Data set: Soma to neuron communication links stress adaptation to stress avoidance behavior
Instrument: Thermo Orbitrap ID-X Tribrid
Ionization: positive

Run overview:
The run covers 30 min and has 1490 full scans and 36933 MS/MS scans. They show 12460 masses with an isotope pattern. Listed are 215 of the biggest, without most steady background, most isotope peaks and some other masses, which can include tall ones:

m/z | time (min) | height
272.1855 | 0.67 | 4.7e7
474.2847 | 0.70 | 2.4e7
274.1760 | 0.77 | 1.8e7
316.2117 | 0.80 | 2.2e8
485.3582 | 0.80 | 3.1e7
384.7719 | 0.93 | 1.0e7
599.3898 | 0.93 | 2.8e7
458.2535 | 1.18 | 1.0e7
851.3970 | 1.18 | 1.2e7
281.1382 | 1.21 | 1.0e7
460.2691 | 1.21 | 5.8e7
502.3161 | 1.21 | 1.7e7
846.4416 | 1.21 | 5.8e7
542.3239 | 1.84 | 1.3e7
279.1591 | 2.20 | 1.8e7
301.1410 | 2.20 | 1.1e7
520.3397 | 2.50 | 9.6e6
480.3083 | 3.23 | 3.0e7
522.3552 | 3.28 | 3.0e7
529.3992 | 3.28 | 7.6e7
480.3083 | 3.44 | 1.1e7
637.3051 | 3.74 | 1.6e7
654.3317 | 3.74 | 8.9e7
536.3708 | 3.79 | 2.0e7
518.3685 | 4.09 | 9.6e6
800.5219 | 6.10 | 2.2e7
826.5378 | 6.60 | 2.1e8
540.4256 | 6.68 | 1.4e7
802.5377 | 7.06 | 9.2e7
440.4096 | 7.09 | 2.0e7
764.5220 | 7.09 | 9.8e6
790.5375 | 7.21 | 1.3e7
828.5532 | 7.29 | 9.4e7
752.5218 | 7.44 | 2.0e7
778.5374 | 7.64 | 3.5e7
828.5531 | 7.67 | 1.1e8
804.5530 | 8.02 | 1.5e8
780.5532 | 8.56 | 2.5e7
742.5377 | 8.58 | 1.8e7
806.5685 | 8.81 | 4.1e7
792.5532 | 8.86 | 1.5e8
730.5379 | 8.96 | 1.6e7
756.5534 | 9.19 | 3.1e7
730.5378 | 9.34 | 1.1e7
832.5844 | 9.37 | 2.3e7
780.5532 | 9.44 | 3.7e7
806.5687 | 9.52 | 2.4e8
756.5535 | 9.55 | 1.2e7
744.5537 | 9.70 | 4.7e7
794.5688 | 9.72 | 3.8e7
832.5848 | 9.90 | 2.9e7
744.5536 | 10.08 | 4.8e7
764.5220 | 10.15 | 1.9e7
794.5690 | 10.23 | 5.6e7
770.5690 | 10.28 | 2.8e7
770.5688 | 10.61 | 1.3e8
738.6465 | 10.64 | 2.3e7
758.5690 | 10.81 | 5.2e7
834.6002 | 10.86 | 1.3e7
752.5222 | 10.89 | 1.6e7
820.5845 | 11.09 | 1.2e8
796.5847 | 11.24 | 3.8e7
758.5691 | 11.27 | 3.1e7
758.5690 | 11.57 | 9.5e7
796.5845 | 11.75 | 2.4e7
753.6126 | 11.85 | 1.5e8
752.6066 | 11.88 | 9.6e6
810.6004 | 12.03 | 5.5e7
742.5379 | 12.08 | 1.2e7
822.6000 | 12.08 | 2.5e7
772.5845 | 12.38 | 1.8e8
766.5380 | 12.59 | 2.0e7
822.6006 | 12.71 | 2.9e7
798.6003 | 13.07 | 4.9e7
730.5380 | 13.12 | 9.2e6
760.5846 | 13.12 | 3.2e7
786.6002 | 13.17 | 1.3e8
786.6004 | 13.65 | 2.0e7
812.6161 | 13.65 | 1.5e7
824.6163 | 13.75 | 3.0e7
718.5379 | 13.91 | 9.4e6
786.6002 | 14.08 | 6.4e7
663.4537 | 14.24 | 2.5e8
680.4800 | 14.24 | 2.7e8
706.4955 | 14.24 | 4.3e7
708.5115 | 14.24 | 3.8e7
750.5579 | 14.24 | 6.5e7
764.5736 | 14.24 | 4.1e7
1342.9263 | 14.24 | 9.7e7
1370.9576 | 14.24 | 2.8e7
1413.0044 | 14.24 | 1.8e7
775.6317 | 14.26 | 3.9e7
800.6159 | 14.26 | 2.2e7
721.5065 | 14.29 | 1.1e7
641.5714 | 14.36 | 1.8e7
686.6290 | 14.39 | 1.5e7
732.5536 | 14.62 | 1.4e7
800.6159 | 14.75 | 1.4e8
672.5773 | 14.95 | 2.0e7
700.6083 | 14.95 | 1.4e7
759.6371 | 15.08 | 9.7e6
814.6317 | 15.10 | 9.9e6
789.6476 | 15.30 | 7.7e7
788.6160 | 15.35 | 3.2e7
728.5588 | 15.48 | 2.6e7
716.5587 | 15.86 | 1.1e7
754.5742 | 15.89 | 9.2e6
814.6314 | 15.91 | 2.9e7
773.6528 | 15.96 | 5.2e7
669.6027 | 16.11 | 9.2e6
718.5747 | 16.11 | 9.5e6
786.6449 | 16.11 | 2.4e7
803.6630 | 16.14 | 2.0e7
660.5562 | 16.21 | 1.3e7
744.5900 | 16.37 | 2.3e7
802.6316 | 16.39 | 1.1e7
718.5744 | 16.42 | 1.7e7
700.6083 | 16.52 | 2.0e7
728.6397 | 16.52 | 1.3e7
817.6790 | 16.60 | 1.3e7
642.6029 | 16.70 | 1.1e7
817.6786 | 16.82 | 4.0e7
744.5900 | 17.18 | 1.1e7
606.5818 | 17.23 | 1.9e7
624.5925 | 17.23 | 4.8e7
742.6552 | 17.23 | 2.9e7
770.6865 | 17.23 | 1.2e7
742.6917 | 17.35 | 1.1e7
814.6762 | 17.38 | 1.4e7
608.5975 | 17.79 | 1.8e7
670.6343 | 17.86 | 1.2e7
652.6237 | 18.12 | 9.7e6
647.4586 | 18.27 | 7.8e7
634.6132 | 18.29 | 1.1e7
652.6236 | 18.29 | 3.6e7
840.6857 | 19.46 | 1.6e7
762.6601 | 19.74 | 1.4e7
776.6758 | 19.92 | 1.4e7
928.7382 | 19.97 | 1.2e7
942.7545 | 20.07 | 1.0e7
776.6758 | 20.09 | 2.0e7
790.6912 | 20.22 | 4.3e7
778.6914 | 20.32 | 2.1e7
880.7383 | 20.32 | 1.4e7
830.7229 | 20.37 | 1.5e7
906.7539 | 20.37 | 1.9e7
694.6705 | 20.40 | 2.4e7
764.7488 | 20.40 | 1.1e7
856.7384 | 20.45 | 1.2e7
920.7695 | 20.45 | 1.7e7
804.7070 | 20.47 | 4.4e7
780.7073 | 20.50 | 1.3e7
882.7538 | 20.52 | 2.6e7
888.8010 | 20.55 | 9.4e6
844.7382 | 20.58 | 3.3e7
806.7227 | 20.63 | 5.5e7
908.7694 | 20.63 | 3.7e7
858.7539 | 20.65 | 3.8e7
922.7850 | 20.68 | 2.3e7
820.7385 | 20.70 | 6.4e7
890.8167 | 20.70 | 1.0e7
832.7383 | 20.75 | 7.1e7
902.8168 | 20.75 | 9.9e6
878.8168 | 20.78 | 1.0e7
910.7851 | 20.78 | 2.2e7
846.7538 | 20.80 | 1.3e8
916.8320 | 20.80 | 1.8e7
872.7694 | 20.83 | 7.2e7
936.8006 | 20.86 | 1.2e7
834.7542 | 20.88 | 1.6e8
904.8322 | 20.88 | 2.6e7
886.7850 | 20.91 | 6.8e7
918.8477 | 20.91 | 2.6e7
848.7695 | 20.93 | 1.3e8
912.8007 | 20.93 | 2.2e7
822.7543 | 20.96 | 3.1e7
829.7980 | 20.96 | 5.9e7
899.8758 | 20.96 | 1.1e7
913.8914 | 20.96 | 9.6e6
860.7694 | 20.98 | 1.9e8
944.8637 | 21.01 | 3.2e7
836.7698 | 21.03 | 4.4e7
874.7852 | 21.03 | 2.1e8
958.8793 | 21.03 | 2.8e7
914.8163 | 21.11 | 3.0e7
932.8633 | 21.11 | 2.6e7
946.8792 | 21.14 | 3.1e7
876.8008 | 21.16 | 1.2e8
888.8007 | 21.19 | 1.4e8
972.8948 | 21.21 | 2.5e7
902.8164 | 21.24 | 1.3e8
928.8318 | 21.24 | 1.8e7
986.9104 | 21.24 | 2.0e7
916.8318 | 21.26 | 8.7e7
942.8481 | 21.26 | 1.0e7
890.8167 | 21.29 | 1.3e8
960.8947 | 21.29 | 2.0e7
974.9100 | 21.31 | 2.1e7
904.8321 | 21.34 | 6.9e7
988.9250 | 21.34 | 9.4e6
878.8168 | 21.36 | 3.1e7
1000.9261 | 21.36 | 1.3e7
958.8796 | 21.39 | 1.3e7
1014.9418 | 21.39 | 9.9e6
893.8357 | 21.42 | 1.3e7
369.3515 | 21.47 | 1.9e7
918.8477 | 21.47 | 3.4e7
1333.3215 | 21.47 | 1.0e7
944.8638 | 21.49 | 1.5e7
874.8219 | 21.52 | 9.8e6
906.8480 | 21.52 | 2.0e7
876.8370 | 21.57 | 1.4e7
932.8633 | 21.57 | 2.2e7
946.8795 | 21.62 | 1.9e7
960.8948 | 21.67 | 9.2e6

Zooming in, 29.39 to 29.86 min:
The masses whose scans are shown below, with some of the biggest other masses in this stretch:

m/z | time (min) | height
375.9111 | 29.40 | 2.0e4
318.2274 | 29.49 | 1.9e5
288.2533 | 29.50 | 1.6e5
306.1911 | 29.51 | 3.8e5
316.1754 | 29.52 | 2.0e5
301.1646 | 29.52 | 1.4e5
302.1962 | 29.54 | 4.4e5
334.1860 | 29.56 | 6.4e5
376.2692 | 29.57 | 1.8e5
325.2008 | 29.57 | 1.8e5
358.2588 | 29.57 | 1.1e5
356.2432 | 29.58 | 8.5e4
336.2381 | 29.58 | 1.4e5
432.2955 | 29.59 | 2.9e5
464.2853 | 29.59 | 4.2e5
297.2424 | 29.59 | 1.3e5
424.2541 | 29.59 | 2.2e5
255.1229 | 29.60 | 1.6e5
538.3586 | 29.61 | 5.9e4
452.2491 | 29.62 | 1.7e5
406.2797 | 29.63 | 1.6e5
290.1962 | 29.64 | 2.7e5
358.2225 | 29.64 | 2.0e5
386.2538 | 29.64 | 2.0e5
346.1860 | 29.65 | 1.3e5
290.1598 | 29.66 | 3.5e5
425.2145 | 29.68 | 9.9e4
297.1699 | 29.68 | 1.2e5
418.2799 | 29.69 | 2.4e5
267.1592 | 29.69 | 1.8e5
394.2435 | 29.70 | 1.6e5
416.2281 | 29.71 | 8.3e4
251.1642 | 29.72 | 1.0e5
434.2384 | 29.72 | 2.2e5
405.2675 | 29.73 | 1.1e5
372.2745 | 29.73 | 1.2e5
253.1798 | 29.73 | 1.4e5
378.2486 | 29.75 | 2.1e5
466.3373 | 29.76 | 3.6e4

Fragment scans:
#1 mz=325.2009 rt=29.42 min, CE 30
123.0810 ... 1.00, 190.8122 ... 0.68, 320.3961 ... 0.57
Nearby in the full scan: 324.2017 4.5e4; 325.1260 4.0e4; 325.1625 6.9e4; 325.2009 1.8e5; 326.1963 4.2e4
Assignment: Ion formula C18H29O5+; adduct and structure open. A better scan would help confirm this. The spectrum may be mixed.

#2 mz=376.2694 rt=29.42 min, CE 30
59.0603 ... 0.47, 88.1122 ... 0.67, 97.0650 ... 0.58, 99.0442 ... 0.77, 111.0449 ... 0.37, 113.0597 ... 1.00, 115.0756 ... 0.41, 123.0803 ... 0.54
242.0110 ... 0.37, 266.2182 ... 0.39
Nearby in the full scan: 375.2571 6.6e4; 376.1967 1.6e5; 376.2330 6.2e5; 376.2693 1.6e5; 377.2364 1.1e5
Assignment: Best ion formula, uncertain: C19H38NO6+. A better scan would help confirm this. The spectrum may be mixed.
Annotated peaks:
  m/z 123.0803 C8H11O+
  m/z 115.0756 C6H11O2+
  m/z 113.0597 C6H9O2+
  m/z 111.0449 C6H7O2+
  m/z 99.0442 C5H7O2+
  m/z 97.0650 C6H9O+
  m/z 88.1122 C5H14N+

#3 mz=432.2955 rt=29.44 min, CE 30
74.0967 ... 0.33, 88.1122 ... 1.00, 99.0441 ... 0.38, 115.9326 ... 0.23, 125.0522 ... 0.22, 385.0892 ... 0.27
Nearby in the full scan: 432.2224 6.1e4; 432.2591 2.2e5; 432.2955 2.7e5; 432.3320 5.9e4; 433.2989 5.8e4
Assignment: Best ion formula, uncertain: C22H42NO7+. The spectrum may be mixed.
Annotated peaks:
  m/z 99.0441 C5H7O2+
  m/z 88.1122 C5H14N+
  m/z 74.0967 C4H12N+

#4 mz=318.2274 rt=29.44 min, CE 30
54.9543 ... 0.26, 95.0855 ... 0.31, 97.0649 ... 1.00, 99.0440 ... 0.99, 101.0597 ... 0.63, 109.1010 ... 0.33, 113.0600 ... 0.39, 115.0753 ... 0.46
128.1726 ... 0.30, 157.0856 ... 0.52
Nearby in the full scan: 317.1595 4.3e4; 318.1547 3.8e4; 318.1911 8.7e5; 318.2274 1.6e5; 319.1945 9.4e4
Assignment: Best ion formula, uncertain: C16H32NO5+. The spectrum may be mixed.
Annotated peaks:
  m/z 157.0856 C8H13O3+
  m/z 115.0753 C6H11O2+
  m/z 113.0600 C6H9O2+
  m/z 109.1010 C8H13+
  m/z 101.0597 C5H9O2+
  m/z 99.0440 C5H7O2+
  m/z 97.0649 C6H9O+
  m/z 95.0855 C7H11+

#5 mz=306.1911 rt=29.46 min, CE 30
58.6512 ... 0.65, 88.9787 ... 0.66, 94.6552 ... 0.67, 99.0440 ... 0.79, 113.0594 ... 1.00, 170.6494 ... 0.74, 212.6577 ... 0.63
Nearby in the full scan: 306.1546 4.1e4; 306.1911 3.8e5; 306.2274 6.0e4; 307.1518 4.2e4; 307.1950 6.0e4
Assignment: Best ion formula, uncertain: C14H28NO6+. Much of the strong signal is not assigned to this ion.

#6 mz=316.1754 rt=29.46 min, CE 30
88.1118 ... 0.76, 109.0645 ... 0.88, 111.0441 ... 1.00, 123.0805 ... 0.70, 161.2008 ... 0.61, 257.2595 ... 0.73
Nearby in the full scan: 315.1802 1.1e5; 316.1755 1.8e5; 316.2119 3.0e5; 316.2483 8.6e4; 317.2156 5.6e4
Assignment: Ion formula C15H26NO6+; adduct and structure open. A better scan would help confirm this. The spectrum may be mixed.
Annotated peaks:
  m/z 123.0805 C8H11O+
  m/z 111.0441 C6H7O2+
  m/z 109.0645 C7H9O+
  m/z 88.1118 C5H14N+

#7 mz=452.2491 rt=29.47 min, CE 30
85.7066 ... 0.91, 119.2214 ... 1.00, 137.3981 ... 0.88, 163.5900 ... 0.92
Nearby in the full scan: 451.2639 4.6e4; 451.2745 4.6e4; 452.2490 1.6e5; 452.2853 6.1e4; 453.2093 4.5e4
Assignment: Best ion formula, uncertain: C20H38NO10+. This ion alone may not settle the call. Much of the strong signal is not assigned to this ion.

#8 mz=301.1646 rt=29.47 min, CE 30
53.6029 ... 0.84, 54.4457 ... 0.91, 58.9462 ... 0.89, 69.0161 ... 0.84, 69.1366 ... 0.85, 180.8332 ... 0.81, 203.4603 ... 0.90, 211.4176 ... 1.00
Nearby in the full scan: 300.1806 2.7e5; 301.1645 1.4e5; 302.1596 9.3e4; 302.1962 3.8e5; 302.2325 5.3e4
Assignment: Best ion formula, uncertain: C15H25O6+. This ion alone may not settle the call. Much of the strong signal is not assigned to this ion.

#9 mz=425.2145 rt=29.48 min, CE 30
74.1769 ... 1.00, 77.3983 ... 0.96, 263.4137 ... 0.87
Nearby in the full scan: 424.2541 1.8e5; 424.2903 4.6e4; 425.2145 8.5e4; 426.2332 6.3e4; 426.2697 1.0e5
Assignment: Best ion formula, uncertain: C20H34NaO8+. This ion alone may not settle the call. Much of the strong signal is not assigned to this ion. The spectrum may be mixed.

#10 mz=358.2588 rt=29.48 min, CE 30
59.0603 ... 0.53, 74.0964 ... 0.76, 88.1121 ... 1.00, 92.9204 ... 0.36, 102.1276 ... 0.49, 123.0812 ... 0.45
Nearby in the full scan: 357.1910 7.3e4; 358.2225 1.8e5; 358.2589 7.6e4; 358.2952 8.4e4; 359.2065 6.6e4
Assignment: Best ion formula, uncertain: C19H36NO5+. A better scan would help confirm this. The spectrum may be mixed.
Annotated peaks:
  m/z 123.0812 C8H11O+
  m/z 102.1276 C6H16N+
  m/z 88.1121 C5H14N+
  m/z 74.0964 C4H12N+

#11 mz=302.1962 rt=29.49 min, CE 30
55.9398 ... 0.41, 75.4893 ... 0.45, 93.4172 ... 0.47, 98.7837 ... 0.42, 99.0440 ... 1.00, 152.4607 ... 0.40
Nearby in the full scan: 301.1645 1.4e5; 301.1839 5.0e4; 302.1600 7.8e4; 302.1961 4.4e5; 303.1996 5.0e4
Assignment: Ion formula C15H28NO5+; adduct and structure open. A better scan would help confirm this. Much of the strong signal is not assigned to this ion.

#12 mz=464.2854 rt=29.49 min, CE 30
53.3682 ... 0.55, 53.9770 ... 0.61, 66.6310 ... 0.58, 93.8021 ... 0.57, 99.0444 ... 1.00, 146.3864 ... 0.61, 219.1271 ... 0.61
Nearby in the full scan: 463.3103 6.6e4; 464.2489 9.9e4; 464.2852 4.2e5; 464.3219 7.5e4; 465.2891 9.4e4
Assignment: Best ion formula, uncertain: C22H42NO9+. This ion alone may not settle the call. Much of the strong signal is not assigned to this ion.

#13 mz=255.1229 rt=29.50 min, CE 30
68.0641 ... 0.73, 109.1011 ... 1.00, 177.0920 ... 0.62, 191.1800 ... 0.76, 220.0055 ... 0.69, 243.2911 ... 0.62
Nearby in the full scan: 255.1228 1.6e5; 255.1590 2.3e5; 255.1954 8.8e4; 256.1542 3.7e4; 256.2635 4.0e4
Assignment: Best ion formula, uncertain: C13H19O5+. A better scan would help confirm this. Much of the strong signal is not assigned to this ion. The spectrum may be mixed.

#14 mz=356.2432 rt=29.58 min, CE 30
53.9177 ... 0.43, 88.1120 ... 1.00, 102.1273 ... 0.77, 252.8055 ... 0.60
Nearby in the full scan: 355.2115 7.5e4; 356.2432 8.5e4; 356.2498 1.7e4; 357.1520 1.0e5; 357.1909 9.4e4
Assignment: Best ion formula, uncertain: C19H34NO5+. This ion alone may not settle the call. The spectrum may be mixed.
Annotated peaks:
  m/z 102.1273 C6H16N+
  m/z 88.1120 C5H14N+

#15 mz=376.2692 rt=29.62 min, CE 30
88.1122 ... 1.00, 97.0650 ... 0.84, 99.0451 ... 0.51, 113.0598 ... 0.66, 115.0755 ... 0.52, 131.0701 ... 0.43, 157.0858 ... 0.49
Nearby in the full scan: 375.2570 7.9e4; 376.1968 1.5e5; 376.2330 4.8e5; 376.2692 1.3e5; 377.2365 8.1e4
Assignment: Best ion formula, uncertain: C19H38NO6+. The spectrum may be mixed.
Annotated peaks:
  m/z 157.0858 C8H13O3+
  m/z 131.0701 C6H11O3+
  m/z 115.0755 C6H11O2+
  m/z 113.0598 C6H9O2+
  m/z 97.0650 C6H9O+
  m/z 88.1122 C5H14N+

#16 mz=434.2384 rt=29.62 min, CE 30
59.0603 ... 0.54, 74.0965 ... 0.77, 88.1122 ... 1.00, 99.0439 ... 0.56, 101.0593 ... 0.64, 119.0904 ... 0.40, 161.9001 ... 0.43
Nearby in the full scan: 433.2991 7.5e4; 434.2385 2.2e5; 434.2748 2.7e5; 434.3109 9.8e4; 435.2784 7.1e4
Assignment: Best ion formula, uncertain: C20H36NO9+. The spectrum may be mixed.
Annotated peaks:
  m/z 101.0593 C5H9O2+
  m/z 99.0439 C5H7O2+
  m/z 88.1122 C5H14N+
  m/z 74.0965 C4H12N+

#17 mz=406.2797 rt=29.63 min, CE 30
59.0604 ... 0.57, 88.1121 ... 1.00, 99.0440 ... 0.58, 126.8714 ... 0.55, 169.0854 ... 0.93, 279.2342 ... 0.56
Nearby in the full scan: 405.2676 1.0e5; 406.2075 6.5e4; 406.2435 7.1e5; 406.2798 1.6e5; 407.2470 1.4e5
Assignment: Best ion formula, uncertain: C20H40NO7+. A better scan would help confirm this. The spectrum may be mixed.
Annotated peaks:
  m/z 169.0854 C9H13O3+
  m/z 99.0440 C5H7O2+
  m/z 88.1121 C5H14N+

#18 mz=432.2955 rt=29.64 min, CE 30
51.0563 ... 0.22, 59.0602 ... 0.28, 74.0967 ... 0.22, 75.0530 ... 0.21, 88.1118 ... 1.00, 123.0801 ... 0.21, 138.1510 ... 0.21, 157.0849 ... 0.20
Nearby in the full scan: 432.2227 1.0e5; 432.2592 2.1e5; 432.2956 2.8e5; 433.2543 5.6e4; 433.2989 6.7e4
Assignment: Best ion formula, uncertain: C22H42NO7+. A better scan would help confirm this. The spectrum may be mixed.
Annotated peaks:
  m/z 157.0849 C8H13O3+
  m/z 123.0801 C8H11O+
  m/z 88.1118 C5H14N+
  m/z 74.0967 C4H12N+

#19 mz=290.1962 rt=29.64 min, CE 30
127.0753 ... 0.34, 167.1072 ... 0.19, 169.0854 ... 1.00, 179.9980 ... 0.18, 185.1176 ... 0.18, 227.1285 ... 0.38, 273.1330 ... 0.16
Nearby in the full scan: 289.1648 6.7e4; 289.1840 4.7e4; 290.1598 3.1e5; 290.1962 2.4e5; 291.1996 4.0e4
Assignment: C14H28NO5+; most likely C14H24O5 as [M+NH4]+. No structure assigned. Much of the strong signal is not assigned to this ion. The spectrum may be mixed.

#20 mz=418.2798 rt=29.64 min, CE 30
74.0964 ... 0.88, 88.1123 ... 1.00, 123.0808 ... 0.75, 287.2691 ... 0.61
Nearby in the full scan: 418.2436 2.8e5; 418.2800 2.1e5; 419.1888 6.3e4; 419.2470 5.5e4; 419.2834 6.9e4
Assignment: Best ion formula, uncertain: C21H40NO7+. A better scan would help confirm this. The spectrum may be mixed.
Annotated peaks:
  m/z 123.0808 C8H11O+
  m/z 88.1123 C5H14N+
  m/z 74.0964 C4H12N+

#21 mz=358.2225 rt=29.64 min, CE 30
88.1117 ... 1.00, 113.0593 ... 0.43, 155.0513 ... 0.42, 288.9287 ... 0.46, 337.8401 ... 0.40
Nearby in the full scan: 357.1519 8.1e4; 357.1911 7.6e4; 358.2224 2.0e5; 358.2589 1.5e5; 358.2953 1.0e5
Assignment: Best ion formula, uncertain: C18H32NO6+. A better scan would help confirm this. The spectrum may be mixed.
Annotated peaks:
  m/z 113.0593 C6H9O2+
  m/z 88.1117 C5H14N+

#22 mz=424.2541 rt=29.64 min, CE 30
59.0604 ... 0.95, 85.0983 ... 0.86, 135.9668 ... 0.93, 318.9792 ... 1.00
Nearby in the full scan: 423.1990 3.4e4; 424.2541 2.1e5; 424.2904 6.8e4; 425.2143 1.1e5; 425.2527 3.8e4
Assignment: Best ion formula, uncertain: C19H38NO9+. This ion alone may not settle the call. Much of the strong signal is not assigned to this ion.

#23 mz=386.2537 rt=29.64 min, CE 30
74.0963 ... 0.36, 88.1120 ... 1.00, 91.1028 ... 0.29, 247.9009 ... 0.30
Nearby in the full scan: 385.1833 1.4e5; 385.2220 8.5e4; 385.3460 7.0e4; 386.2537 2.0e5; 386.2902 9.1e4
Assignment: Best ion formula, uncertain: C20H36NO6+. A better scan would help confirm this. The spectrum may be mixed.
Annotated peaks:
  m/z 88.1120 C5H14N+
  m/z 74.0963 C4H12N+

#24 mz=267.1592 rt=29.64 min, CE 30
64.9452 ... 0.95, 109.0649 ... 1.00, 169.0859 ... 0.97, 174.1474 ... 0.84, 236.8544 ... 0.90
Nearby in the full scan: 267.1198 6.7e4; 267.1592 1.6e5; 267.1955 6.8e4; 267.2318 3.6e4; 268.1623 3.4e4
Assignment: Best ion formula, uncertain: C15H23O4+. The spectrum may be mixed.

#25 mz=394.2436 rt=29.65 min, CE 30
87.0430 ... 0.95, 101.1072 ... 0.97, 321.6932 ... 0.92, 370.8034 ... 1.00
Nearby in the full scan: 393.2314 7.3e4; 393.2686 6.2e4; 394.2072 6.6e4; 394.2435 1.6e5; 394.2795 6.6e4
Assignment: Best ion formula, uncertain: C18H36NO8+. A better scan would help confirm this. Much of the strong signal is not assigned to this ion.

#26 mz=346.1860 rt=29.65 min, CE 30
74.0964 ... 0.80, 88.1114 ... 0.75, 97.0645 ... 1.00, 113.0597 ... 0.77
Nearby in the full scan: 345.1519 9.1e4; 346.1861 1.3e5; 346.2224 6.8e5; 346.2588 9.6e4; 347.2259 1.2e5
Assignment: Best ion formula, uncertain: C16H28NO7+. The spectrum may be mixed.
Annotated peaks:
  m/z 113.0597 C6H9O2+
  m/z 97.0645 C6H9O+
  m/z 88.1114 C5H14N+
  m/z 74.0964 C4H12N+

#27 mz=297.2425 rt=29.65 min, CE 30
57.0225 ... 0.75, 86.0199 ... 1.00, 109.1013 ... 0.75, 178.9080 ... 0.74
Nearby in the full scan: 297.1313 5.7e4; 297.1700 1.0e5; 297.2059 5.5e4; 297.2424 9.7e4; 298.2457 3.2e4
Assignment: Ion formula C18H33O3+; adduct and structure open. A better scan would help confirm this. Much of the strong signal is not assigned to this ion. The spectrum may be mixed.

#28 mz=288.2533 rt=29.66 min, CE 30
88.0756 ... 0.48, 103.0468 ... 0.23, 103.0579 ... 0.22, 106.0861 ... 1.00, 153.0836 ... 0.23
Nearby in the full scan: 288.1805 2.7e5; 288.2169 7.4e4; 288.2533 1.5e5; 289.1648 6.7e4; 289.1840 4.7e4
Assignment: C16H34NO3+; most likely C16H33NO3 as [M+H]+. No structure assigned. The spectrum may be mixed.
Possible structures for C16H33NO3 [M+H]+ (probability):
  0.32 Lauryl diethanolamide, CCCCCCCCCCCC(=O)N(CCO)CCO
  0.68 none of these
Annotated peaks:
  m/z 106.0861 C4H12NO2+
  m/z 88.0756 C4H10NO+

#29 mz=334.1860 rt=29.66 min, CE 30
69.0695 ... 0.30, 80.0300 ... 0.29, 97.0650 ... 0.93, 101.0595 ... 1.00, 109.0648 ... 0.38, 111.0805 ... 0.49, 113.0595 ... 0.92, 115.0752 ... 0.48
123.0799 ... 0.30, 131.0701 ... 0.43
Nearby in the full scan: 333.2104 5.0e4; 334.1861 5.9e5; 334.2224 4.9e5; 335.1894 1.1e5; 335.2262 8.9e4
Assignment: Ion formula C15H28NO7+; adduct and structure open.
Annotated peaks:
  m/z 131.0701 C6H11O3+
  m/z 123.0799 C8H11O+
  m/z 115.0752 C6H11O2+
  m/z 113.0595 C6H9O2+
  m/z 111.0805 C7H11O+
  m/z 109.0648 C7H9O+
  m/z 101.0595 C5H9O2+
  m/z 97.0650 C6H9O+
  m/z 69.0695 C5H9+

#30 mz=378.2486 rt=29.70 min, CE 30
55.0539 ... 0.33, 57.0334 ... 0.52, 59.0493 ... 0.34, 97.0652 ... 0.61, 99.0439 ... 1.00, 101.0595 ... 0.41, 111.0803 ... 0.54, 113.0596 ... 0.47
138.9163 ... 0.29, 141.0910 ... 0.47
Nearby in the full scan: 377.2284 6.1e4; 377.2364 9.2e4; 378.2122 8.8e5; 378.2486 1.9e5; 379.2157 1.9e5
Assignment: Ion formula C18H36NO7+; adduct and structure open.
Annotated peaks:
  m/z 141.0910 C8H13O2+
  m/z 113.0596 C6H9O2+
  m/z 111.0803 C7H11O+
  m/z 101.0595 C5H9O2+
  m/z 99.0439 C5H7O2+
  m/z 97.0652 C6H9O+
  m/z 59.0493 C3H7O+
  m/z 57.0334 C3H5O+
  m/z 55.0539 C4H7+

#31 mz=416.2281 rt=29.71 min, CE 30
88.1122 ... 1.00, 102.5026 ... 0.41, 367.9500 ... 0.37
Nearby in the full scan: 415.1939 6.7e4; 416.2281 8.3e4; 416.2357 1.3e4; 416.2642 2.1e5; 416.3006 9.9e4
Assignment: Best ion formula, uncertain: C20H34NO8+. This ion alone may not settle the call. The spectrum may be mixed.
Annotated peaks:
  m/z 88.1122 C5H14N+

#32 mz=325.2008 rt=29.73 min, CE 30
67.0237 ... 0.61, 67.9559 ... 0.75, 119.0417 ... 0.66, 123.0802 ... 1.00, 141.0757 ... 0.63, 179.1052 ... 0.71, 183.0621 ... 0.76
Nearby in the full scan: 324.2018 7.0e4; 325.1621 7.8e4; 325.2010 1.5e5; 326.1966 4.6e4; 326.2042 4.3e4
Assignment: Ion formula C18H29O5+; adduct and structure open. A better scan would help confirm this. Much of the strong signal is not assigned to this ion. The spectrum may be mixed.

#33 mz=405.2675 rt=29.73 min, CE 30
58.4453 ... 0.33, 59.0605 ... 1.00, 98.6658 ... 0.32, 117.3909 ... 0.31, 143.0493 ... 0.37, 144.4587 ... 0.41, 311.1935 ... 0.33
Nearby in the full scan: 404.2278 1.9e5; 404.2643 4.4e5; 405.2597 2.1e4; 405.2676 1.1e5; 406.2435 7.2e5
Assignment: Best ion formula, uncertain: C20H38NO7+. The selected precursor is its M+1 isotope peak. The spectrum may be mixed.

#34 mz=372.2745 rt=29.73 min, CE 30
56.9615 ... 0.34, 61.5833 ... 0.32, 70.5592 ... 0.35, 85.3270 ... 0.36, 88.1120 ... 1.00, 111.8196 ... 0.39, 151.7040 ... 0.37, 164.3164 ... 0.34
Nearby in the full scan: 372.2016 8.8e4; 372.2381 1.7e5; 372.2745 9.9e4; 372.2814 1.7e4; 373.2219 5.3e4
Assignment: Ion formula C20H38NO5+; adduct and structure open. A better scan would help confirm this. Much of the strong signal is not assigned to this ion. The spectrum may be mixed.

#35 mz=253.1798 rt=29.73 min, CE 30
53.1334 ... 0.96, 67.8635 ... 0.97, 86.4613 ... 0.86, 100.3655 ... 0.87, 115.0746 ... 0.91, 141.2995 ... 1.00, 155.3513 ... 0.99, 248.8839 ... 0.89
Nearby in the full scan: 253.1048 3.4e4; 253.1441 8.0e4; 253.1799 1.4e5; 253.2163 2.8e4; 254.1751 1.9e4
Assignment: Best ion formula, uncertain: C15H25O3+. A better scan would help confirm this. Much of the strong signal is not assigned to this ion. The spectrum may be mixed.

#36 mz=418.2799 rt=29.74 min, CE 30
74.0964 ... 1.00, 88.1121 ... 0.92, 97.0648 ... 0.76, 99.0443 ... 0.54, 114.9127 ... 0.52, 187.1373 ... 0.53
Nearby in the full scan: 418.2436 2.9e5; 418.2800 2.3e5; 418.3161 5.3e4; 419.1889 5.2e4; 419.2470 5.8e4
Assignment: Best ion formula, uncertain: C21H40NO7+. A better scan would help confirm this. The spectrum may be mixed.
Annotated peaks:
  m/z 99.0443 C5H7O2+
  m/z 97.0648 C6H9O+
  m/z 88.1121 C5H14N+
  m/z 74.0964 C4H12N+

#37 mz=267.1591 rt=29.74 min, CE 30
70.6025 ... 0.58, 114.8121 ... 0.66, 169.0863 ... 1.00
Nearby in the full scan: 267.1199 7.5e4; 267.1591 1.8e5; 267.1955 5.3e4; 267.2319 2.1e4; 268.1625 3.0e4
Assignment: Ion formula C15H23O4+; adduct and structure open. A better scan would help confirm this.

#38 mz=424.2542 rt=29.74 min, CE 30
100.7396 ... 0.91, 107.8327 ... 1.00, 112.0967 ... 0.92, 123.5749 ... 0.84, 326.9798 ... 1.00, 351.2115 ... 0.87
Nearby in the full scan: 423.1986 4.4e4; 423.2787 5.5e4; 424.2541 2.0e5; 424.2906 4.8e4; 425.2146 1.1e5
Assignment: Best ion formula, uncertain: C19H38NO9+. This ion alone may not settle the call. Much of the strong signal is not assigned to this ion.

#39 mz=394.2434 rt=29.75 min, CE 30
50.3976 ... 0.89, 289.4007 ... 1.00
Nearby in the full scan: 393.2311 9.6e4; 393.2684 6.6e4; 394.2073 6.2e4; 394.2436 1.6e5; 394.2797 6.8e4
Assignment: Best ion formula, uncertain: C18H36NO8+. A better scan would help confirm this. Much of the strong signal is not assigned to this ion. The spectrum may be mixed.

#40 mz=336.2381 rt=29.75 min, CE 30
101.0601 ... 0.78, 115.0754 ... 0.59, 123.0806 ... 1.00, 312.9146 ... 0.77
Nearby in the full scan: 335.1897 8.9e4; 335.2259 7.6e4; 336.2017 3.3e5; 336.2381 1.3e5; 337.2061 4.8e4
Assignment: Best ion formula, uncertain: C16H34NO6+. The spectrum may be mixed.
Annotated peaks:
  m/z 123.0806 C8H11O+
  m/z 115.0754 C6H11O2+
  m/z 101.0601 C5H9O2+

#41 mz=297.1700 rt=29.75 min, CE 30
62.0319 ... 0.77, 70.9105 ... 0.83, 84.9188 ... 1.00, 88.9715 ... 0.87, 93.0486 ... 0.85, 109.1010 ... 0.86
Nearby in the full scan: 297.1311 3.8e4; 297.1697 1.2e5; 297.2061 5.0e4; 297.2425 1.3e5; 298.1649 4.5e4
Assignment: Best ion formula, uncertain: C16H25O5+. This ion alone may not settle the call. Much of the strong signal is not assigned to this ion. The spectrum may be mixed.

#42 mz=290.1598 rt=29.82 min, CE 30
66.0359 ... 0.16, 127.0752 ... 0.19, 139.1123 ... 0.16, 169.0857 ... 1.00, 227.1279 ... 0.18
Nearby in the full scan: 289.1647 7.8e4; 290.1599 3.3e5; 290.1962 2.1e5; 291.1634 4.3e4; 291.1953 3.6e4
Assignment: Ion formula C13H24NO6+; adduct and structure open.
Possible structures for C13H23NO6 [M+H]+ (probability):
  0.26 diethyl 2-[(2S)-4-methyl-1-nitropentan-2-yl]propanedioate, CCOC(=O)C(C(=O)OCC)C(CC(C)C)C[N+](=O)[O-]
  0.74 none of these
Annotated peaks:
  m/z 227.1279 C12H19O4+ (loss of CH5NO2)
  m/z 169.0857 C9H13O3+
  m/z 139.1123 C9H15O+
  m/z 127.0752 C7H11O2+

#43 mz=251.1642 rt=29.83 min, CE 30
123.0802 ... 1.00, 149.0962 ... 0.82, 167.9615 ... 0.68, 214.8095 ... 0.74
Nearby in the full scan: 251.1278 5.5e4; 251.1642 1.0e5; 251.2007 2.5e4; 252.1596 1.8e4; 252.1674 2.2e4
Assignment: Ion formula C15H23O3+; adduct and structure open.
Annotated peaks:
  m/z 149.0962 C10H13O+
  m/z 123.0802 C8H11O+

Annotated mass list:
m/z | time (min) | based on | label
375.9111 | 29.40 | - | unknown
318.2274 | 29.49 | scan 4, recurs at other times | tentatively C16H32NO5+ (the spectrum may be mixed) (perhaps background, or a peak's tail)
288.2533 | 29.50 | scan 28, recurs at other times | probably C16H33NO3 [M+H]+ (the spectrum may be mixed) (perhaps background, or a peak's tail)
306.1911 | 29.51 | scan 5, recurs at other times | tentatively C14H28NO6+ (the spectrum may be mixed) (perhaps background, or a peak's tail)
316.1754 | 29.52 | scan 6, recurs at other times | probably C15H26NO6+ (the spectrum may be mixed) (perhaps background, or a peak's tail)
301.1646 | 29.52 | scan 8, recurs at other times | tentatively C15H25O6+ (the spectrum may be mixed) (perhaps background, or a peak's tail)
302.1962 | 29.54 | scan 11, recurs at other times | probably C15H28NO5+ (the spectrum may be mixed) (perhaps background, or a peak's tail)
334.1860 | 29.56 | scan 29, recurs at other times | C15H28NO7+ (perhaps background, or a peak's tail)
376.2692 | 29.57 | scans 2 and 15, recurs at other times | tentatively C19H38NO6+ (the spectrum may be mixed) (perhaps background, or a peak's tail)
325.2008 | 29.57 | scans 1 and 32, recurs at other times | probably C18H29O5+ (the spectrum may be mixed) (perhaps background, or a peak's tail)
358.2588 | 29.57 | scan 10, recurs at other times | tentatively C19H36NO5+ (the spectrum may be mixed) (perhaps background, or a peak's tail)
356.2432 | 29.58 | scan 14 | tentatively C19H34NO5+ (the spectrum may be mixed)
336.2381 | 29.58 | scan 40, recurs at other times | tentatively C16H34NO6+ (the spectrum may be mixed) (perhaps background, or a peak's tail)
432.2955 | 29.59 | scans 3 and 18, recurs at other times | tentatively C22H42NO7+ (the spectrum may be mixed) (perhaps background, or a peak's tail)
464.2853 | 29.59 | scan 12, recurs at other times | tentatively C22H42NO9+ (the spectrum may be mixed) (perhaps background, or a peak's tail)
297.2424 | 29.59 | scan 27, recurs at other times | probably C18H33O3+ (the spectrum may be mixed) (perhaps background, or a peak's tail)
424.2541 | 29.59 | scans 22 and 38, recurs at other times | tentatively C19H38NO9+ (the spectrum may be mixed) (perhaps background, or a peak's tail)
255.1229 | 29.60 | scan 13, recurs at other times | tentatively C13H19O5+ (the spectrum may be mixed) (perhaps background, or a peak's tail)
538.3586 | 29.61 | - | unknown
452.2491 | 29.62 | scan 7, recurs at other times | tentatively C20H38NO10+ (the spectrum may be mixed) (perhaps background, or a peak's tail)
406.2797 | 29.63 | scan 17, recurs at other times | tentatively C20H40NO7+ (the spectrum may be mixed) (perhaps background, or a peak's tail)
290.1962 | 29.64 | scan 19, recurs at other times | probably C14H24O5 [M+NH4]+ (the spectrum may be mixed) (perhaps background, or a peak's tail)
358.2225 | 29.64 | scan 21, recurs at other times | tentatively C18H32NO6+ (the spectrum may be mixed) (perhaps background, or a peak's tail)
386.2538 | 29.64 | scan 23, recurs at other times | tentatively C20H36NO6+ (the spectrum may be mixed) (perhaps background, or a peak's tail)
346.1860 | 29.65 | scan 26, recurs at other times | tentatively C16H28NO7+ (the spectrum may be mixed) (perhaps background, or a peak's tail)
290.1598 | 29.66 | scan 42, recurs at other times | C13H24NO6+ (perhaps background, or a peak's tail)
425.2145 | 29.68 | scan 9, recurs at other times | tentatively C20H34NaO8+ (the spectrum may be mixed) (perhaps background, or a peak's tail)
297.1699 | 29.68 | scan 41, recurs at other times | tentatively C16H25O5+ (the spectrum may be mixed) (perhaps background, or a peak's tail)
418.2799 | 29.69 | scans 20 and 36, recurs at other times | tentatively C21H40NO7+ (the spectrum may be mixed) (perhaps background, or a peak's tail)
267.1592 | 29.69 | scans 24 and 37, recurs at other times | tentatively C15H23O4+ (the spectrum may be mixed) (perhaps background, or a peak's tail)
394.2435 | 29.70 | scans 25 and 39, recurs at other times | tentatively C18H36NO8+ (the spectrum may be mixed) (perhaps background, or a peak's tail)
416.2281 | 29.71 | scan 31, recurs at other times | tentatively C20H34NO8+ (the spectrum may be mixed) (perhaps background, or a peak's tail)
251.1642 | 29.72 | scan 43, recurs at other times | C15H23O3+ (perhaps background, or a peak's tail)
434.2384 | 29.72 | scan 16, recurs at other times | tentatively C20H36NO9+ (the spectrum may be mixed) (perhaps background, or a peak's tail)
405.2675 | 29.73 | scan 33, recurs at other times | perhaps an isotope peak of C20H38NO7+ (perhaps background, or a peak's tail)
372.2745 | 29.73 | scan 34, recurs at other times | probably C20H38NO5+ (the spectrum may be mixed) (perhaps background, or a peak's tail)
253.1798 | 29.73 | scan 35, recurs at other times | tentatively C15H25O3+ (the spectrum may be mixed) (perhaps background, or a peak's tail)
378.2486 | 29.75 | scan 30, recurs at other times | C18H36NO7+ (perhaps background, or a peak's tail)
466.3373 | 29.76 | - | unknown